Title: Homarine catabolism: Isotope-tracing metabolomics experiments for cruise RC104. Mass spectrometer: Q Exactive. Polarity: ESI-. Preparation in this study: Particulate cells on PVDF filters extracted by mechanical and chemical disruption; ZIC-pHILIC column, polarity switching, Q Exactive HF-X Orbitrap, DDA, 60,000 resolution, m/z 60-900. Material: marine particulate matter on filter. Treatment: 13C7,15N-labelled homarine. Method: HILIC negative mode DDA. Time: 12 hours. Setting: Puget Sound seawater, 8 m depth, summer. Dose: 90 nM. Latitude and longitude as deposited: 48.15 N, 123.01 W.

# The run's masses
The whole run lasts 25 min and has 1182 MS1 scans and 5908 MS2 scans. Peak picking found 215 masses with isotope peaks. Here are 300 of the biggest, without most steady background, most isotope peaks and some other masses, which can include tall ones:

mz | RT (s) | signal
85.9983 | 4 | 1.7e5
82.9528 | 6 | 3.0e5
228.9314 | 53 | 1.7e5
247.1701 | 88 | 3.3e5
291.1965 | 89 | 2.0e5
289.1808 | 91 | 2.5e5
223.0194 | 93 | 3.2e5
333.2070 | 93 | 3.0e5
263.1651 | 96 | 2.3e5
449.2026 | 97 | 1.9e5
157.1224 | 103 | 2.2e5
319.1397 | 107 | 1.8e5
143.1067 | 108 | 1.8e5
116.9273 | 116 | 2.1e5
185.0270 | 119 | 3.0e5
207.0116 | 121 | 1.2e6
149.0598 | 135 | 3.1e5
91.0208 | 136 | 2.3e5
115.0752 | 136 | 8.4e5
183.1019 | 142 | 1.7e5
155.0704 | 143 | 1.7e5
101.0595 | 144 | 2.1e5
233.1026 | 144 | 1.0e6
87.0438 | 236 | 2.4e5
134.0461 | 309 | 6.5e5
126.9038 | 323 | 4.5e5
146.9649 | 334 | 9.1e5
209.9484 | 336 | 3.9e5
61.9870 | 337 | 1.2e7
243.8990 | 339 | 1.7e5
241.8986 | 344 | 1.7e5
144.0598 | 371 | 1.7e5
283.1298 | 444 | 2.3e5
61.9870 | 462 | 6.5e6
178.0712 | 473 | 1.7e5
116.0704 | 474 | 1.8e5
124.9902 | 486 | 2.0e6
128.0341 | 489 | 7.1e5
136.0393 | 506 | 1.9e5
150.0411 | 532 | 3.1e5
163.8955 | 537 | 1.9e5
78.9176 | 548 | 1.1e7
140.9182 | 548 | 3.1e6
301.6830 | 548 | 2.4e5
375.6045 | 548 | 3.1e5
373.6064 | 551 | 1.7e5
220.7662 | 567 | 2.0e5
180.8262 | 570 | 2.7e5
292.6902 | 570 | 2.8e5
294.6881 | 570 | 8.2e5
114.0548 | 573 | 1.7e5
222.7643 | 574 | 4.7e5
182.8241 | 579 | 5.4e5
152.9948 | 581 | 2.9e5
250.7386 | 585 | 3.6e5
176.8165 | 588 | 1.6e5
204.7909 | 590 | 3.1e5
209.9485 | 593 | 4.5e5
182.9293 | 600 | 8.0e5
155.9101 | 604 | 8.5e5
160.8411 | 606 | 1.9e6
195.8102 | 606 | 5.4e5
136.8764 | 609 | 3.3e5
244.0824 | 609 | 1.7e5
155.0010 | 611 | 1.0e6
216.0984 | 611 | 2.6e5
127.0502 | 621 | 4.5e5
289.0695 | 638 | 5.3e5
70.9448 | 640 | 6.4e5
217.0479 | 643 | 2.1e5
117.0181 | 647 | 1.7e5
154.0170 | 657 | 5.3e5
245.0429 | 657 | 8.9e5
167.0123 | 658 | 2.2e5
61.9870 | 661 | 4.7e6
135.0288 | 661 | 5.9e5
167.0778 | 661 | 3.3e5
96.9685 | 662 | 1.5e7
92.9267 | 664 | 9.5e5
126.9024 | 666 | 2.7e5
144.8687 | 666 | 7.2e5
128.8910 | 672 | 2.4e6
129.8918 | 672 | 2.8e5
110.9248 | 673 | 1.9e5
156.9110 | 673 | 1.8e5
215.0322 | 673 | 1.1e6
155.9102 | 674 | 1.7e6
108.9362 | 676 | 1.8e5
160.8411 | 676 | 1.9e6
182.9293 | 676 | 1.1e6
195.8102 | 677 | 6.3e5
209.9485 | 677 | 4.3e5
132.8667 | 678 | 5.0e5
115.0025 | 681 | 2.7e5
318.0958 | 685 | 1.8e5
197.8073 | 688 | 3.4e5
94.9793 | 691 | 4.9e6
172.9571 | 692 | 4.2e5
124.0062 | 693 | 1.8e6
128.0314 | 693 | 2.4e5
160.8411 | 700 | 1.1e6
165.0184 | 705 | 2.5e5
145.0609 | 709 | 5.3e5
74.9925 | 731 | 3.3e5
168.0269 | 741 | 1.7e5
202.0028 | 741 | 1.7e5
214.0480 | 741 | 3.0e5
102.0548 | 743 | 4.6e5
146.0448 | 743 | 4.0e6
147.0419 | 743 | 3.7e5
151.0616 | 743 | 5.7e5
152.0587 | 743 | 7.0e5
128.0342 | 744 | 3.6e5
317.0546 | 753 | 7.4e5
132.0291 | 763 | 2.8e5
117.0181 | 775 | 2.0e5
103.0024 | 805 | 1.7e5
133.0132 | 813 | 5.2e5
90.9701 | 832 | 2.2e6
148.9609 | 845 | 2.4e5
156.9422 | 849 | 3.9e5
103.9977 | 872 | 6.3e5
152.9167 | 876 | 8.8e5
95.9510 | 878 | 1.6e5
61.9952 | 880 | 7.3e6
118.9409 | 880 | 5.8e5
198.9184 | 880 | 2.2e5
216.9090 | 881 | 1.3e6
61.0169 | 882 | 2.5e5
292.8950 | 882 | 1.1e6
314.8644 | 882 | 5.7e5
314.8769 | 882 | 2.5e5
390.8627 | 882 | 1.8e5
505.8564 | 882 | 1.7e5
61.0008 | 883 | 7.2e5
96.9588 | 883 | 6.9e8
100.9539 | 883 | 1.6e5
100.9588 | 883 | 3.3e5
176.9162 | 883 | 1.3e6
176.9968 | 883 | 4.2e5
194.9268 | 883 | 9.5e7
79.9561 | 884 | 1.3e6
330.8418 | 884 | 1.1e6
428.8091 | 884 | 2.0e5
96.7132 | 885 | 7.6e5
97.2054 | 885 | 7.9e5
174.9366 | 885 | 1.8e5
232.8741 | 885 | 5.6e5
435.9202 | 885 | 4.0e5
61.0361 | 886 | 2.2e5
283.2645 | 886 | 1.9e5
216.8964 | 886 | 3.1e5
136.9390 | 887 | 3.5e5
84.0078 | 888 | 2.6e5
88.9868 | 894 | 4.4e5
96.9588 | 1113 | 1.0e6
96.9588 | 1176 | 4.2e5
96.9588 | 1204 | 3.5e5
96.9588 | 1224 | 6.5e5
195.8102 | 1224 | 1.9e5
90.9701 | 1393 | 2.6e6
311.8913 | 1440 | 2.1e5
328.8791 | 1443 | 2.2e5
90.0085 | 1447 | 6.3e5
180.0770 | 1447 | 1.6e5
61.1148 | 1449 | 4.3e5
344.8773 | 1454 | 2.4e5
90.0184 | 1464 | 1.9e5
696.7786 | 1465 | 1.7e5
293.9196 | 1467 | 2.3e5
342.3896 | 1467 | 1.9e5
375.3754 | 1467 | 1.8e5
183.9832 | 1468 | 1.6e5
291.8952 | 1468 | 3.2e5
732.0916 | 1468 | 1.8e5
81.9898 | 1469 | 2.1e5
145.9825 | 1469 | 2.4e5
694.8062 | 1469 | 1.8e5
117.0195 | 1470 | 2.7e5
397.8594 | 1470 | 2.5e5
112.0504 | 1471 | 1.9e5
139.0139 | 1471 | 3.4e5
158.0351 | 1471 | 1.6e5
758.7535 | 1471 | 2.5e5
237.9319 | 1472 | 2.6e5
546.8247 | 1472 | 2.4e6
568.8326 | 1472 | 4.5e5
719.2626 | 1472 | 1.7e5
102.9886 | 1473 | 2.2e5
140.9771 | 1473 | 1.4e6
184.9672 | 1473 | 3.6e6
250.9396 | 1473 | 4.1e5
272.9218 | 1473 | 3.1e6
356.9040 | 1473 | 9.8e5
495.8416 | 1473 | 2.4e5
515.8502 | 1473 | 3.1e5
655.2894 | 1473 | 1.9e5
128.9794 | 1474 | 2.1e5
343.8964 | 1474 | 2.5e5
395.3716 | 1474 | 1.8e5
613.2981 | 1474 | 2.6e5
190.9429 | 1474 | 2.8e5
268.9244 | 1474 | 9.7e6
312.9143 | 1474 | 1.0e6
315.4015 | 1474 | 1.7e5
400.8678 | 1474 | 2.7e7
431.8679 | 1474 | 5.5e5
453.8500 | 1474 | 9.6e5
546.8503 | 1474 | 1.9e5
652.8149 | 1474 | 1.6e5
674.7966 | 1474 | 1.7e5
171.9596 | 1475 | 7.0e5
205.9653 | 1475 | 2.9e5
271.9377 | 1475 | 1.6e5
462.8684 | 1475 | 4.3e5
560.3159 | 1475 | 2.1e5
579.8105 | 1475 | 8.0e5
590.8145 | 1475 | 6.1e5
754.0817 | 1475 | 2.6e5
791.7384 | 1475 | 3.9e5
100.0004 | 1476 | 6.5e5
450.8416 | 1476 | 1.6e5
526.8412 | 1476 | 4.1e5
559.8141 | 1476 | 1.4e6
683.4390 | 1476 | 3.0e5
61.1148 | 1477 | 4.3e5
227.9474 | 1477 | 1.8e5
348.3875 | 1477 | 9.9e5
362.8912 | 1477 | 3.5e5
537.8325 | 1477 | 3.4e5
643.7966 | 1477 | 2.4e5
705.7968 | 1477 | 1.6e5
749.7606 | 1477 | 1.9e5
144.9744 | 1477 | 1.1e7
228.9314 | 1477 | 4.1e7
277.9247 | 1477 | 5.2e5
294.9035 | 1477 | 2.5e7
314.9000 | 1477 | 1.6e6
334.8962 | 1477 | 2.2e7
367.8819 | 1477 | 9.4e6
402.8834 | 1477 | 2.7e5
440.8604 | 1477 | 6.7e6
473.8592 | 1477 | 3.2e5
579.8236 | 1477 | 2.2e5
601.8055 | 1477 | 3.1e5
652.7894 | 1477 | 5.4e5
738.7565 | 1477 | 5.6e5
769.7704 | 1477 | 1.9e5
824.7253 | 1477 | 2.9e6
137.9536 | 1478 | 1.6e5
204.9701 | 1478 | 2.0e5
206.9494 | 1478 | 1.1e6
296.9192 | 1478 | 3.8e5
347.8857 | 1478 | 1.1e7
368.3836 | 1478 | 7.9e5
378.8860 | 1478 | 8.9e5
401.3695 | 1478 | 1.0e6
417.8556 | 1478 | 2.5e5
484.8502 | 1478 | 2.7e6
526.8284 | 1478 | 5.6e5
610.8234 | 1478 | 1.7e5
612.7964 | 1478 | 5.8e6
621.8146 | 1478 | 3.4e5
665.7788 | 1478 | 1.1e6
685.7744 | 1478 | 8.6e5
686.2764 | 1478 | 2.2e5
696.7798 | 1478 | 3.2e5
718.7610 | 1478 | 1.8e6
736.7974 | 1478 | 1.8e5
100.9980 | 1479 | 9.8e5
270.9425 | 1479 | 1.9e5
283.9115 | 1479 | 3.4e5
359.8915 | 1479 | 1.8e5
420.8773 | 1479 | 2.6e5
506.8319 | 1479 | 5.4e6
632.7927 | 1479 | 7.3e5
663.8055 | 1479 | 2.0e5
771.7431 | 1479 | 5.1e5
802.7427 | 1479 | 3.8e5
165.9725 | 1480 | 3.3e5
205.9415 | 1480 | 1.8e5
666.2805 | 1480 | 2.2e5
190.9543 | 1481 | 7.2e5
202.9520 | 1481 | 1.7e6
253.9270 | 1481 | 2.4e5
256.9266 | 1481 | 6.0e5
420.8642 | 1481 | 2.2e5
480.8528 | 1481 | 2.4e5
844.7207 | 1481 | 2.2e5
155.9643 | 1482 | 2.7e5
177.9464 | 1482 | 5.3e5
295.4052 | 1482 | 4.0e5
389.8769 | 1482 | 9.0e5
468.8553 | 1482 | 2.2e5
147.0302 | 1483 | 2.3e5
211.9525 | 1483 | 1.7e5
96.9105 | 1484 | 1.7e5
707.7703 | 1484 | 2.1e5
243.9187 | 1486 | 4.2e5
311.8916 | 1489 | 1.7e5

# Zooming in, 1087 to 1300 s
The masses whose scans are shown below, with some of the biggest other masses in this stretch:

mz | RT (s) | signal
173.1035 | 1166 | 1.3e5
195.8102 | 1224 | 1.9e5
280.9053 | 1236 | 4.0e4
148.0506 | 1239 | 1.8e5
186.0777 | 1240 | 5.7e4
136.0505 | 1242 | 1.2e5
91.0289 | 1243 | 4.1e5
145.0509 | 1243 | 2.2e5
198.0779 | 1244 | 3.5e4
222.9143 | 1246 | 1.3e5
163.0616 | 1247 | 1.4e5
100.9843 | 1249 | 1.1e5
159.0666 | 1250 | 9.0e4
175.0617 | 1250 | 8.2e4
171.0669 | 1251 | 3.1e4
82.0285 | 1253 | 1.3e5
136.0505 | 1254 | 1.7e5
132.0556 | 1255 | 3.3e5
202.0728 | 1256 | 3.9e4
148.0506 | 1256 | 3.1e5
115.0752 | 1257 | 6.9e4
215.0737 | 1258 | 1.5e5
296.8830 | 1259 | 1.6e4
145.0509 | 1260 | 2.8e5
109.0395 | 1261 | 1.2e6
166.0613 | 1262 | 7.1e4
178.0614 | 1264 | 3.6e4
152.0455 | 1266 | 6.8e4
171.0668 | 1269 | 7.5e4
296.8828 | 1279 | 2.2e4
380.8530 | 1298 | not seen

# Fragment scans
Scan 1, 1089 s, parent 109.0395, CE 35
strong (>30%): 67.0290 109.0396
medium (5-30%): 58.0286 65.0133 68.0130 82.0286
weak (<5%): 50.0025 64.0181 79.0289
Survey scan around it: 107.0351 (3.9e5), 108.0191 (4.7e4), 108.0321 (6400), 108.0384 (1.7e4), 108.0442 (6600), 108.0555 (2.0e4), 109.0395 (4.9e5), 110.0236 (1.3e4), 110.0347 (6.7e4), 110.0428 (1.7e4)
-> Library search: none. Formula: undetermined. Losses from the precursor: HCN to 82.0286, C2H2O to 67.0290. Small ions: 82.0286 C4H4NO-, 68.0130 C3H2NO-, 67.0290 C3H3N2-.

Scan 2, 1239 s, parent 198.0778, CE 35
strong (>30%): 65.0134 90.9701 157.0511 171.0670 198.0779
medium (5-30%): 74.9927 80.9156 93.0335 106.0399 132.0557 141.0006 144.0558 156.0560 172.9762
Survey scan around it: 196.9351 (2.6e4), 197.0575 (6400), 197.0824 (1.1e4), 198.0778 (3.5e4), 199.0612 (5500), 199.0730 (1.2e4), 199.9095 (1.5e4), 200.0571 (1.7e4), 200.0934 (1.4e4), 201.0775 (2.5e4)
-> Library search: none. Formula: undetermined. Small ions: 106.0399 C5H4N3-.

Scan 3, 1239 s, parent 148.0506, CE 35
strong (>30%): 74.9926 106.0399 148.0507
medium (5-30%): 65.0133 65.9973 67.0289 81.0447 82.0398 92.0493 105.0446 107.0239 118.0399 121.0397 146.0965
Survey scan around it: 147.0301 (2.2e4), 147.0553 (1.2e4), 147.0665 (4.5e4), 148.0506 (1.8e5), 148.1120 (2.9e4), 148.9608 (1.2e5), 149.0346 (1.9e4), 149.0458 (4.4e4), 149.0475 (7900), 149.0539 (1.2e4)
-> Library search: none. Formula: undetermined. Losses from the precursor: HCN to 121.0397, C2H2O to 106.0399, HNCO to 105.0446. Small ions: 118.0399 C6H4N3-, 106.0399 C5H4N3-, 105.0446 C6H5N2-, 92.0493 C6H6N-, 82.0398 C3H4N3-, 81.0447 C4H5N2-, 67.0289 C3H3N2-.

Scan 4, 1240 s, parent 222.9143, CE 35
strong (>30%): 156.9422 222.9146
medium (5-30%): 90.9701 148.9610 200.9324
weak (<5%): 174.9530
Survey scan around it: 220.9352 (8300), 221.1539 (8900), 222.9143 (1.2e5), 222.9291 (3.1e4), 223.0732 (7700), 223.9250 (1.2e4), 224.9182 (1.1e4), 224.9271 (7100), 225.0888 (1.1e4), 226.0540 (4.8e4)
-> Reads as inorganic or metal-containing ion.

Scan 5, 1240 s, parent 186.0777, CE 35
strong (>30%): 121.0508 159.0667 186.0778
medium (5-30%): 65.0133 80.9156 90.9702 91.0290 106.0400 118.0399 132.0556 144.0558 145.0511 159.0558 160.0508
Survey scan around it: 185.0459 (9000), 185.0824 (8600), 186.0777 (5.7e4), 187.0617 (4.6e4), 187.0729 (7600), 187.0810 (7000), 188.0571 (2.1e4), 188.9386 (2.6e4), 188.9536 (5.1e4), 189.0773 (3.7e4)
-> Tentative composition C9H8N5-. This spectrum alone may not be enough to confirm it.
Peak formulas, by exact mass: m/z 186.0778 C9H8N5- (precursor); m/z 159.0667 C8H7N4-; m/z 145.0511 C7H5N4-; m/z 144.0558 C8H6N3-; m/z 132.0556 C7H6N3-; m/z 121.0508 C5H5N4-; m/z 118.0399 C6H4N3-; m/z 106.0400 C5H4N3-; m/z 91.0290 C5H3N2-; m/z 65.0133 C3HN2-

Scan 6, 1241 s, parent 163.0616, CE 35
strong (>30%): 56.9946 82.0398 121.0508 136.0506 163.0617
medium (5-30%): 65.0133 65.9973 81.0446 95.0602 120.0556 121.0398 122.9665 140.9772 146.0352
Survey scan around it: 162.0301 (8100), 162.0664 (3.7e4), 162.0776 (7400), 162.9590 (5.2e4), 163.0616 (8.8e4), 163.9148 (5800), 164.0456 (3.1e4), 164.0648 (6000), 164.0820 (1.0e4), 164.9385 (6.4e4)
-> Tentative composition C7H7N4O-. This spectrum alone may not be enough to confirm it.
Peak formulas, by exact mass: m/z 163.0617 C7H7N4O- (precursor); m/z 146.0352 C7H4N3O-; m/z 136.0506 C6H6N3O-; m/z 121.0508 C5H5N4-; m/z 121.0398 C6H5N2O-; m/z 120.0556 C6H6N3-; m/z 95.0602 C5H7N2-; m/z 82.0398 C3H4N3-; m/z 81.0446 C4H5N2-; m/z 65.9973 C3NO-; m/z 65.0133 C3HN2-

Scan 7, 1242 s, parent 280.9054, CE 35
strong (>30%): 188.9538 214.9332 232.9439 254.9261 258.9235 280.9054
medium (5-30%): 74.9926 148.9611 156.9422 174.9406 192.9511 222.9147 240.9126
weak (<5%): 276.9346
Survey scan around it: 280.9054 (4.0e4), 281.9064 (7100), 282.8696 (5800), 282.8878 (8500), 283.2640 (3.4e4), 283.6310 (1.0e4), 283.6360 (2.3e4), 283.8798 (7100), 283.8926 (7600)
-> Reads as inorganic or metal-containing ion.

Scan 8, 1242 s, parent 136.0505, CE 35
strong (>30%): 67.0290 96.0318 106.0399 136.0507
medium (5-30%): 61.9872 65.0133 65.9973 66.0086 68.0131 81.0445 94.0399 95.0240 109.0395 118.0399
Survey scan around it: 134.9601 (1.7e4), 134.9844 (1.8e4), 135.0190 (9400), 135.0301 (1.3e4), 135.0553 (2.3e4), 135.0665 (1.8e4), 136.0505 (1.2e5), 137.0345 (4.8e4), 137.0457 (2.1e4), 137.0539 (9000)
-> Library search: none. Formula: undetermined. Losses from the precursor: H2O to 118.0399, HCN to 109.0395, CH2O to 106.0399, C2H2O to 94.0399. Small ions: 118.0399 C6H4N3-, 109.0395 C5H5N2O-, 106.0399 C5H4N3-, 95.0240 C4H3N2O-, 94.0399 C4H4N3-, 81.0445 C4H5N2-, 68.0131 C3H2NO-, 67.0290 C3H3N2-.

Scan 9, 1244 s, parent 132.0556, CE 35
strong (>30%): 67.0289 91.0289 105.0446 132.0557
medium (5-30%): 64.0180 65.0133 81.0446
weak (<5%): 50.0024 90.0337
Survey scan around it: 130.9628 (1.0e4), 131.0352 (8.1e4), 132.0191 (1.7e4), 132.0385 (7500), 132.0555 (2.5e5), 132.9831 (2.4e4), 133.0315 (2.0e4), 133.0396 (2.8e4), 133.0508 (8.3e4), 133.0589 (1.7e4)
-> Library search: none. Formula: undetermined. Losses from the precursor: HCN to 105.0446. Small ions: 105.0446 C6H5N2-, 91.0289 C5H3N2-, 64.0180 C4H2N-.

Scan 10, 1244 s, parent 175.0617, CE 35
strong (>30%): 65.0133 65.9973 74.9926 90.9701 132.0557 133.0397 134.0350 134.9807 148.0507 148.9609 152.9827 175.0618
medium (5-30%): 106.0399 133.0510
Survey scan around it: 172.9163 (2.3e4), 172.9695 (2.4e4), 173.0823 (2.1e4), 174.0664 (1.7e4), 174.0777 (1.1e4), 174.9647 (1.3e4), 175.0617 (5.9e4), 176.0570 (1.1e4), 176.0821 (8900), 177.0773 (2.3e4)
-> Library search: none. Formula: undetermined. Losses from the precursor: C2H2O to 133.0510, HNCO to 132.0557. Small ions: 106.0399 C5H4N3-.

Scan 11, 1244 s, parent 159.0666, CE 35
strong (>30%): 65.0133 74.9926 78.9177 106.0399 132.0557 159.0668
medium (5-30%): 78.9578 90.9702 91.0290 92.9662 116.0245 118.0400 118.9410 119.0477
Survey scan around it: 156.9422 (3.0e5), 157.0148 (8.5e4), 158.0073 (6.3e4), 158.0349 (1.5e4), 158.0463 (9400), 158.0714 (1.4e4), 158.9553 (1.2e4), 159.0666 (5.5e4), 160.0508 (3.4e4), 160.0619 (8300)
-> Tentative composition C8H7N4-. This spectrum alone may not be enough to confirm it.
Peak formulas, by exact mass: m/z 159.0668 C8H7N4- (precursor); m/z 132.0557 C7H6N3-; m/z 119.0477 C6H5N3-•; m/z 118.0400 C6H4N3-; m/z 106.0399 C5H4N3-; m/z 91.0290 C5H3N2-; m/z 65.0133 C3HN2-

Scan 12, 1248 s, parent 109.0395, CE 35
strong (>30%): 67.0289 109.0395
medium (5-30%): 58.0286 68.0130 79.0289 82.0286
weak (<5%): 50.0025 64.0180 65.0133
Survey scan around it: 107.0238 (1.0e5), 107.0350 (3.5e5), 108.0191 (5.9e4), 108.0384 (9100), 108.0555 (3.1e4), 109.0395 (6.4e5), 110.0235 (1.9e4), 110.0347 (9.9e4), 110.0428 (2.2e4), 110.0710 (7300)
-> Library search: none. Formula: undetermined. Losses from the precursor: HCN to 82.0286, C2H2O to 67.0289. Small ions: 82.0286 C4H4NO-, 79.0289 C4H3N2-, 68.0130 C3H2NO-, 67.0289 C3H3N2-.

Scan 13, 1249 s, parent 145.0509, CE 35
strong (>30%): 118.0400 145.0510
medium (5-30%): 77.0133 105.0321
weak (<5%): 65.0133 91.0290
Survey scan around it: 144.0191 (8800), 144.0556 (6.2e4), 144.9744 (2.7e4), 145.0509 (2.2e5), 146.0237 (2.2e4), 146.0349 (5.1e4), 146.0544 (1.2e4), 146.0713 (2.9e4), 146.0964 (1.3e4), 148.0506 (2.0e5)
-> Likely formula C7H6N4 ([M-H]-, ion C7H5N4-).
Peak formulas, by exact mass: m/z 145.0510 C7H5N4- (precursor); m/z 118.0400 C6H4N3-; m/z 91.0290 C5H3N2-; m/z 77.0133 C4HN2-; m/z 65.0133 C3HN2-

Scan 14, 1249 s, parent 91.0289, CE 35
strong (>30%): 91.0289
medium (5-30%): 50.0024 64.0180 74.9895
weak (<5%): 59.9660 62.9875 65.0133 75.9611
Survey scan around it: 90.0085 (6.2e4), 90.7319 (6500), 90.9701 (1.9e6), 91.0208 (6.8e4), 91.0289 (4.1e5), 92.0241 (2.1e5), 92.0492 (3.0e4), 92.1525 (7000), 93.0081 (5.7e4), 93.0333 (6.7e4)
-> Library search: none. Formula: undetermined. Small ions: 64.0180 C4H2N-. The spectrum may be mixed.

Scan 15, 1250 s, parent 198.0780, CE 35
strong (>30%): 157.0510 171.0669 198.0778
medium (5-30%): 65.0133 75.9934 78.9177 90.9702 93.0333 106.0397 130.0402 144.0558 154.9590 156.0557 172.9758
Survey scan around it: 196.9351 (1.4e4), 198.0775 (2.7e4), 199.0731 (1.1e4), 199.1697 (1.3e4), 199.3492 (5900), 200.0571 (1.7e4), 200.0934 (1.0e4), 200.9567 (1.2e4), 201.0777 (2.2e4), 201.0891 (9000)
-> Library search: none. Formula: undetermined. Small ions: 106.0397 C5H4N3-.

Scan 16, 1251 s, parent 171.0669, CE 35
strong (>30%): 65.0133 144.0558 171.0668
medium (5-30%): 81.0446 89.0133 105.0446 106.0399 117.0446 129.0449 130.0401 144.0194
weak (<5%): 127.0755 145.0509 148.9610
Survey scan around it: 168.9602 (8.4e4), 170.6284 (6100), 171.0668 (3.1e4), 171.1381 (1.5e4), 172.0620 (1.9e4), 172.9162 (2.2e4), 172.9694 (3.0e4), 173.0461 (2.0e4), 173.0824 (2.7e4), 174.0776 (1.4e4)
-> Tentative composition C9H7N4-. This spectrum alone may not be enough to confirm it.
Peak formulas, by exact mass: m/z 171.0668 C9H7N4- (precursor); m/z 145.0509 C7H5N4-; m/z 144.0558 C8H6N3-; m/z 130.0401 C7H4N3-; m/z 129.0449 C8H5N2-; m/z 117.0446 C7H5N2-; m/z 106.0399 C5H4N3-; m/z 105.0446 C6H5N2-; m/z 65.0133 C3HN2-
Candidates for C9H8N4 [M-H]-, with the chance of each: 2-(2-phenylhydrazinyl)propanedinitrile, N#CC(C#N)NNc1ccccc1 (0.14); CC(CC(C#N)C#N)C(C#N)C#N (in silico) (0.05); 2-ethylpropane-1,1,3,3-tetracarbonitrile, CCC(C(C#N)C#N)C(C#N)C#N (0.04); not listed (0.77)

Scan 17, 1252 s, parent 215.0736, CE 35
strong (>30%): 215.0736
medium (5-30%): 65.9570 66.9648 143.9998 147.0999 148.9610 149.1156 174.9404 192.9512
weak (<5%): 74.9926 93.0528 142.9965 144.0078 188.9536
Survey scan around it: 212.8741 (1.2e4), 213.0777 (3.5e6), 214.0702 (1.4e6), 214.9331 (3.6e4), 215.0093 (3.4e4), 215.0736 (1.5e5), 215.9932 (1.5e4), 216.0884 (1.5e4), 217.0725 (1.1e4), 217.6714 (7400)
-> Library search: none. Formula: undetermined.

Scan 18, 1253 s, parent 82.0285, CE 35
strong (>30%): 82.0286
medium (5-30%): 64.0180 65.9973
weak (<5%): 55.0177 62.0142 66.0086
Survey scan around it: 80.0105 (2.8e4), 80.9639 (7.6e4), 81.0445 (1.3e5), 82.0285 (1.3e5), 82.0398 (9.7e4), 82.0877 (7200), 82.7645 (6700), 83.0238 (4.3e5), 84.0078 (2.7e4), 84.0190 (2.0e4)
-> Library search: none. Formula: undetermined. Losses from the precursor: H2O to 64.0180, HCN to 55.0177. Small ions: 64.0180 C4H2N-, 55.0177 C3H3O-.

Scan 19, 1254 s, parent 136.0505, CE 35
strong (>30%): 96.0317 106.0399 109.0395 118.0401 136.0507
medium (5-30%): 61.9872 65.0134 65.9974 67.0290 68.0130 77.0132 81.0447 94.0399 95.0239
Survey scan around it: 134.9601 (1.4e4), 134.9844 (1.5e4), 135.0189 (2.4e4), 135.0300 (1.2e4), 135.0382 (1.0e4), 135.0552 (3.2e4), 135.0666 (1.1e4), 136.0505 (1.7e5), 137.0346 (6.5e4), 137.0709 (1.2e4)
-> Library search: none. Formula: undetermined. Losses from the precursor: H2O to 118.0401, HCN to 109.0395, CH2O to 106.0399, C2H2O to 94.0399. Small ions: 109.0395 C5H5N2O-, 106.0399 C5H4N3-, 95.0239 C4H3N2O-, 94.0399 C4H4N3-, 81.0447 C4H5N2-, 68.0130 C3H2NO-, 67.0290 C3H3N2-.

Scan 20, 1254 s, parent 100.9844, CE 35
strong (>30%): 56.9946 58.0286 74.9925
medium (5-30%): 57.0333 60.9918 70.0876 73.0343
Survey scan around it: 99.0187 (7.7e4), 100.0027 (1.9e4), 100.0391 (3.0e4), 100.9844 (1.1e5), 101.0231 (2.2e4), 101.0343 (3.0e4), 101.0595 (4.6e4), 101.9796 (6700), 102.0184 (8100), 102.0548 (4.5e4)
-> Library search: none. Formula: undetermined. Losses from the precursor: CO2 to 56.9946.

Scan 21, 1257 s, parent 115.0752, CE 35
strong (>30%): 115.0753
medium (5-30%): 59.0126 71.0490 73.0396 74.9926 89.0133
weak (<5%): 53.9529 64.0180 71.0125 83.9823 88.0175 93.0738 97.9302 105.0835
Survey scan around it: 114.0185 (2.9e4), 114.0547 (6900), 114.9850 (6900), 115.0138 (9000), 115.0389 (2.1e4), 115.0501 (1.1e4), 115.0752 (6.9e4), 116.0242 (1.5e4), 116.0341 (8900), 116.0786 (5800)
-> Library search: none. Formula: undetermined. Losses from the precursor: C4H8 to 59.0126. Small ions: 73.0396 C2H5N2O-, 71.0125 C3H3O2-, 59.0126 C2H3O2-.

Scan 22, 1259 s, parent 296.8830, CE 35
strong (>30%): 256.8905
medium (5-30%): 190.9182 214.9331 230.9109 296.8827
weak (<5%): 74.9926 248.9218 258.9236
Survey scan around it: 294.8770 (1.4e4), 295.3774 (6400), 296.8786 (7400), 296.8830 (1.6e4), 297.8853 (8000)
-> Reads as inorganic or metal-containing ion.

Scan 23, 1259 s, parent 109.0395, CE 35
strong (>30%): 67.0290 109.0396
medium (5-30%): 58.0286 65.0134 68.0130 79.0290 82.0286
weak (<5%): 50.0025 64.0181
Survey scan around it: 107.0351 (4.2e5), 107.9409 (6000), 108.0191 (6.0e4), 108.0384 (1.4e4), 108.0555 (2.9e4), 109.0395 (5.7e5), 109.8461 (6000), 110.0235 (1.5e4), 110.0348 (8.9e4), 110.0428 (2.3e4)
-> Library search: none. Formula: undetermined. Losses from the precursor: HCN to 82.0286, C2H2O to 67.0290. Small ions: 82.0286 C4H4NO-, 79.0290 C4H3N2-, 68.0130 C3H2NO-, 67.0290 C3H3N2-.

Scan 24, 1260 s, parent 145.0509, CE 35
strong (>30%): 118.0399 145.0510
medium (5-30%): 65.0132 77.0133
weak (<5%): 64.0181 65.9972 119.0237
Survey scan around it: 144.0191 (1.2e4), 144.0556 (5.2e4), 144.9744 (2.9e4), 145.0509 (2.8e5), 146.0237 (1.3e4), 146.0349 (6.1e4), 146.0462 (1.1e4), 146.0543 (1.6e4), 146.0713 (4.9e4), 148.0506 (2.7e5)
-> Likely formula C7H6N4 ([M-H]-, ion C7H5N4-).
Peak formulas, by exact mass: m/z 145.0510 C7H5N4- (precursor); m/z 118.0399 C6H4N3-; m/z 77.0133 C4HN2-; m/z 65.0132 C3HN2-; m/z 64.0181 C4H2N-

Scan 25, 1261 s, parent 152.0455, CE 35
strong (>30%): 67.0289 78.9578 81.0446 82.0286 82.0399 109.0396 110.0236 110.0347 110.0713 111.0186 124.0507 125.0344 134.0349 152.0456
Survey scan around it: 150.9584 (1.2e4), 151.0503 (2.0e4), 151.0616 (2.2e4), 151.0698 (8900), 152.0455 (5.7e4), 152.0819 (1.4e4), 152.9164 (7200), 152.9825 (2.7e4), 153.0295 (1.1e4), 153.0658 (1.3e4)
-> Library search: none. Formula: undetermined. Losses from the precursor: H2O to 134.0349, HCN to 125.0344, C2H2O to 110.0347, HNCO to 109.0396. Small ions: 125.0344 C5H5N2O2-, 111.0186 C4H3N2O2-, 110.0347 C4H4N3O-, 110.0236 C5H4NO2-, 109.0396 C5H5N2O-, 82.0399 C3H4N3-, 82.0286 C4H4NO-, 81.0446 C4H5N2-, 67.0289 C3H3N2-.

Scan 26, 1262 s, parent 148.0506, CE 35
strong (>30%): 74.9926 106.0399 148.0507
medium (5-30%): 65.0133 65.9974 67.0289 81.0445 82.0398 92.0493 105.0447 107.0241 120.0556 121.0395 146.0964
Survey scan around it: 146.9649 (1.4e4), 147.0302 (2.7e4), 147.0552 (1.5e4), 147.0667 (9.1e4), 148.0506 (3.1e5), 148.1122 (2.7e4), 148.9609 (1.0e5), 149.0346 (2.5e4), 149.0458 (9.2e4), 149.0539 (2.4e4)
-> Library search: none. Formula: undetermined. Losses from the precursor: HCN to 121.0395, CO to 120.0556, C2H2O to 106.0399, HNCO to 105.0447. Small ions: 120.0556 C6H6N3-, 106.0399 C5H4N3-, 105.0447 C6H5N2-, 92.0493 C6H6N-, 82.0398 C3H4N3-, 81.0445 C4H5N2-, 67.0289 C3H3N2-.

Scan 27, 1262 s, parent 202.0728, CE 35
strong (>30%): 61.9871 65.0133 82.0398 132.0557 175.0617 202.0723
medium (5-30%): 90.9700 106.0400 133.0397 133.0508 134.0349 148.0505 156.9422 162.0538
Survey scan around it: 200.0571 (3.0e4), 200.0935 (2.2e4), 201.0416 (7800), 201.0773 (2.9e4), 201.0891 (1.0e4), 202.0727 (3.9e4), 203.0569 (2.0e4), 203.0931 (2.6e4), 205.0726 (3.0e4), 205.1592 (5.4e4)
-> Tentative composition C9H8N5O-.
Peak formulas, by exact mass: m/z 202.0723 C9H8N5O- (precursor); m/z 175.0617 C8H7N4O-; m/z 162.0538 C7H6N4O-•; m/z 148.0505 C7H6N3O-; m/z 134.0349 C6H4N3O-; m/z 133.0508 C6H5N4-; m/z 133.0397 C7H5N2O-; m/z 132.0557 C7H6N3-; m/z 106.0400 C5H4N3-; m/z 82.0398 C3H4N3-; m/z 65.0133 C3HN2-

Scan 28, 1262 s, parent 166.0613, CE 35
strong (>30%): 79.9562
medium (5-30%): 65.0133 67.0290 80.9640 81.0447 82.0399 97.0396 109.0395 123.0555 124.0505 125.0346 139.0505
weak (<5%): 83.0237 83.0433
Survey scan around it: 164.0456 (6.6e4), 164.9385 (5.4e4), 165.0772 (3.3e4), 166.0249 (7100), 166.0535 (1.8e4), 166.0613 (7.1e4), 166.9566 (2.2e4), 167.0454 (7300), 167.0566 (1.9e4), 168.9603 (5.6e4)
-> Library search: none. Formula: undetermined. Losses from the precursor: C2H2O to 124.0505. Small ions: 125.0346 C5H5N2O2-, 124.0505 C5H6N3O-, 123.0555 C6H7N2O-, 109.0395 C5H5N2O-, 97.0396 C4H5N2O-, 82.0399 C3H4N3-, 81.0447 C4H5N2-, 67.0290 C3H3N2-.

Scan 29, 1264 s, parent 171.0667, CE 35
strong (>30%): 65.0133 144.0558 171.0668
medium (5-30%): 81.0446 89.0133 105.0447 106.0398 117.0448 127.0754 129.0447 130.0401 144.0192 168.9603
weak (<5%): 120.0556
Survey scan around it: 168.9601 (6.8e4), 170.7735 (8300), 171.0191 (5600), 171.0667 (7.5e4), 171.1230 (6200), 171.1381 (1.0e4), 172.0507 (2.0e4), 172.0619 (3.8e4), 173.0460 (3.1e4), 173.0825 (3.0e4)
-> Tentative composition C9H7N4-. This spectrum alone may not be enough to confirm it.
Peak formulas, by exact mass: m/z 171.0668 C9H7N4- (precursor); m/z 144.0558 C8H6N3-; m/z 130.0401 C7H4N3-; m/z 129.0447 C8H5N2-; m/z 117.0448 C7H5N2-; m/z 106.0398 C5H4N3-; m/z 105.0447 C6H5N2-; m/z 65.0133 C3HN2-
Candidates for C9H8N4 [M-H]-, with the chance of each: 2-(2-phenylhydrazinyl)propanedinitrile, N#CC(C#N)NNc1ccccc1 (0.11); CC(CC(C#N)C#N)C(C#N)C#N (in silico) (0.04); 2-ethylpropane-1,1,3,3-tetracarbonitrile, CCC(C(C#N)C#N)C(C#N)C#N (0.03); not listed (0.82)

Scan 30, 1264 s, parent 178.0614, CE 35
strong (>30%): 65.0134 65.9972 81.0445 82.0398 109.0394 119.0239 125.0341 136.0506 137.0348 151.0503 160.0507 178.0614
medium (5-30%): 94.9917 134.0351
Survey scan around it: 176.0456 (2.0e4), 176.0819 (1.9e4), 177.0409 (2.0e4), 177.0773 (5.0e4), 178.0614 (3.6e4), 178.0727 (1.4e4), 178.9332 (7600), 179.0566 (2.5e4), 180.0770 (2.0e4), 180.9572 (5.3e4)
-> Tentative composition C8H8N3O2-. A better scan would help confirm this.
Peak formulas, by exact mass: m/z 178.0614 C8H8N3O2- (precursor); m/z 160.0507 C8H6N3O-; m/z 151.0503 C7H7N2O2-; m/z 137.0348 C6H5N2O2-; m/z 136.0506 C6H6N3O-; m/z 134.0351 C6H4N3O-; m/z 125.0341 C5H5N2O2-; m/z 109.0394 C5H5N2O-; m/z 82.0398 C3H4N3-; m/z 81.0445 C4H5N2-; m/z 65.9972 C3NO-; m/z 65.0134 C3HN2-

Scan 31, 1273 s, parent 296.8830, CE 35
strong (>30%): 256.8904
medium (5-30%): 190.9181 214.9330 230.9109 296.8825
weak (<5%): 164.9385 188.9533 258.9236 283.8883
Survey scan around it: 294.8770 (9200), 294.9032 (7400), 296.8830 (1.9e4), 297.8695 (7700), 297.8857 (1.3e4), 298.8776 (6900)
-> Reads as inorganic or metal-containing ion.

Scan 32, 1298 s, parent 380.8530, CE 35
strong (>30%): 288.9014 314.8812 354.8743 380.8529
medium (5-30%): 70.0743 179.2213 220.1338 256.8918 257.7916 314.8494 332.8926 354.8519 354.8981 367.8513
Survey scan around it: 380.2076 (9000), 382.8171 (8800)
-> Reads as inorganic or metal-containing ion.

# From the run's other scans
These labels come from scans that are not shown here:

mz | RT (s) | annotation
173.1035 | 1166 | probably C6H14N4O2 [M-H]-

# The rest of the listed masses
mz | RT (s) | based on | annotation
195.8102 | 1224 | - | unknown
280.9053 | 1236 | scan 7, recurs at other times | probably an inorganic or metal-containing ion (perhaps background, or a peak's tail)
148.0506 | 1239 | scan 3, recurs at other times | unknown (perhaps background, or a peak's tail)
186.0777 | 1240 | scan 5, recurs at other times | tentatively C9H8N5- (perhaps background, or a peak's tail)
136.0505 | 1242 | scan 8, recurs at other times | unknown (perhaps background, or a peak's tail)
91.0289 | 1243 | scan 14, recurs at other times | unknown (perhaps background, or a peak's tail)
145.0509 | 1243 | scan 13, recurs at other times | probably C7H6N4 [M-H]- (perhaps background, or a peak's tail)
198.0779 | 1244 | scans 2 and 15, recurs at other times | unknown (perhaps background, or a peak's tail)
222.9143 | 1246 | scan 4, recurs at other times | probably an inorganic or metal-containing ion (perhaps background, or a peak's tail)
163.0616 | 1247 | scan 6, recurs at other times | tentatively C7H7N4O- (perhaps background, or a peak's tail)
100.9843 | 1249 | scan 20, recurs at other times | unknown (perhaps background, or a peak's tail)
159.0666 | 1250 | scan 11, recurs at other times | tentatively C8H7N4- (perhaps background, or a peak's tail)
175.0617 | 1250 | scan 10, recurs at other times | unknown (perhaps background, or a peak's tail)
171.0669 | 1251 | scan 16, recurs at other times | tentatively C9H7N4- (perhaps background, or a peak's tail)
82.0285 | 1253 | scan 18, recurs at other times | unknown (perhaps background, or a peak's tail)
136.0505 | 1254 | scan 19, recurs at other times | unknown (perhaps background, or a peak's tail)
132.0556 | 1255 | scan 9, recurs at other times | unknown (perhaps background, or a peak's tail)
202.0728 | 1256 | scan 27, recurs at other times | tentatively C9H8N5O- (perhaps background, or a peak's tail)
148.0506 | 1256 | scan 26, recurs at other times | unknown (perhaps background, or a peak's tail)
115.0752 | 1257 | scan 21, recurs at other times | unknown (perhaps background, or a peak's tail)
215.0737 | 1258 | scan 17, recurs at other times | unknown (perhaps background, or a peak's tail)
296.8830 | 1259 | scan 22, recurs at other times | probably an inorganic or metal-containing ion (perhaps background, or a peak's tail)
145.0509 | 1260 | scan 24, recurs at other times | probably C7H6N4 [M-H]- (perhaps background, or a peak's tail)
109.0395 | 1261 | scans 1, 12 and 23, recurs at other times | unknown (perhaps background, or a peak's tail)
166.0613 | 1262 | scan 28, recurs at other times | unknown (perhaps background, or a peak's tail)
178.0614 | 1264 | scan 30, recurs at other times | tentatively C8H8N3O2- (perhaps background, or a peak's tail)
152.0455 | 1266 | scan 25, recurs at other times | unknown (perhaps background, or a peak's tail)
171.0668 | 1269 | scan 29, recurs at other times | tentatively C9H7N4- (perhaps background, or a peak's tail)
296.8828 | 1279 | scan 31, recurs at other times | probably an inorganic or metal-containing ion (perhaps background, or a peak's tail)
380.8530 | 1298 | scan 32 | probably an inorganic or metal-containing ion (not in the survey scan, so doubtful)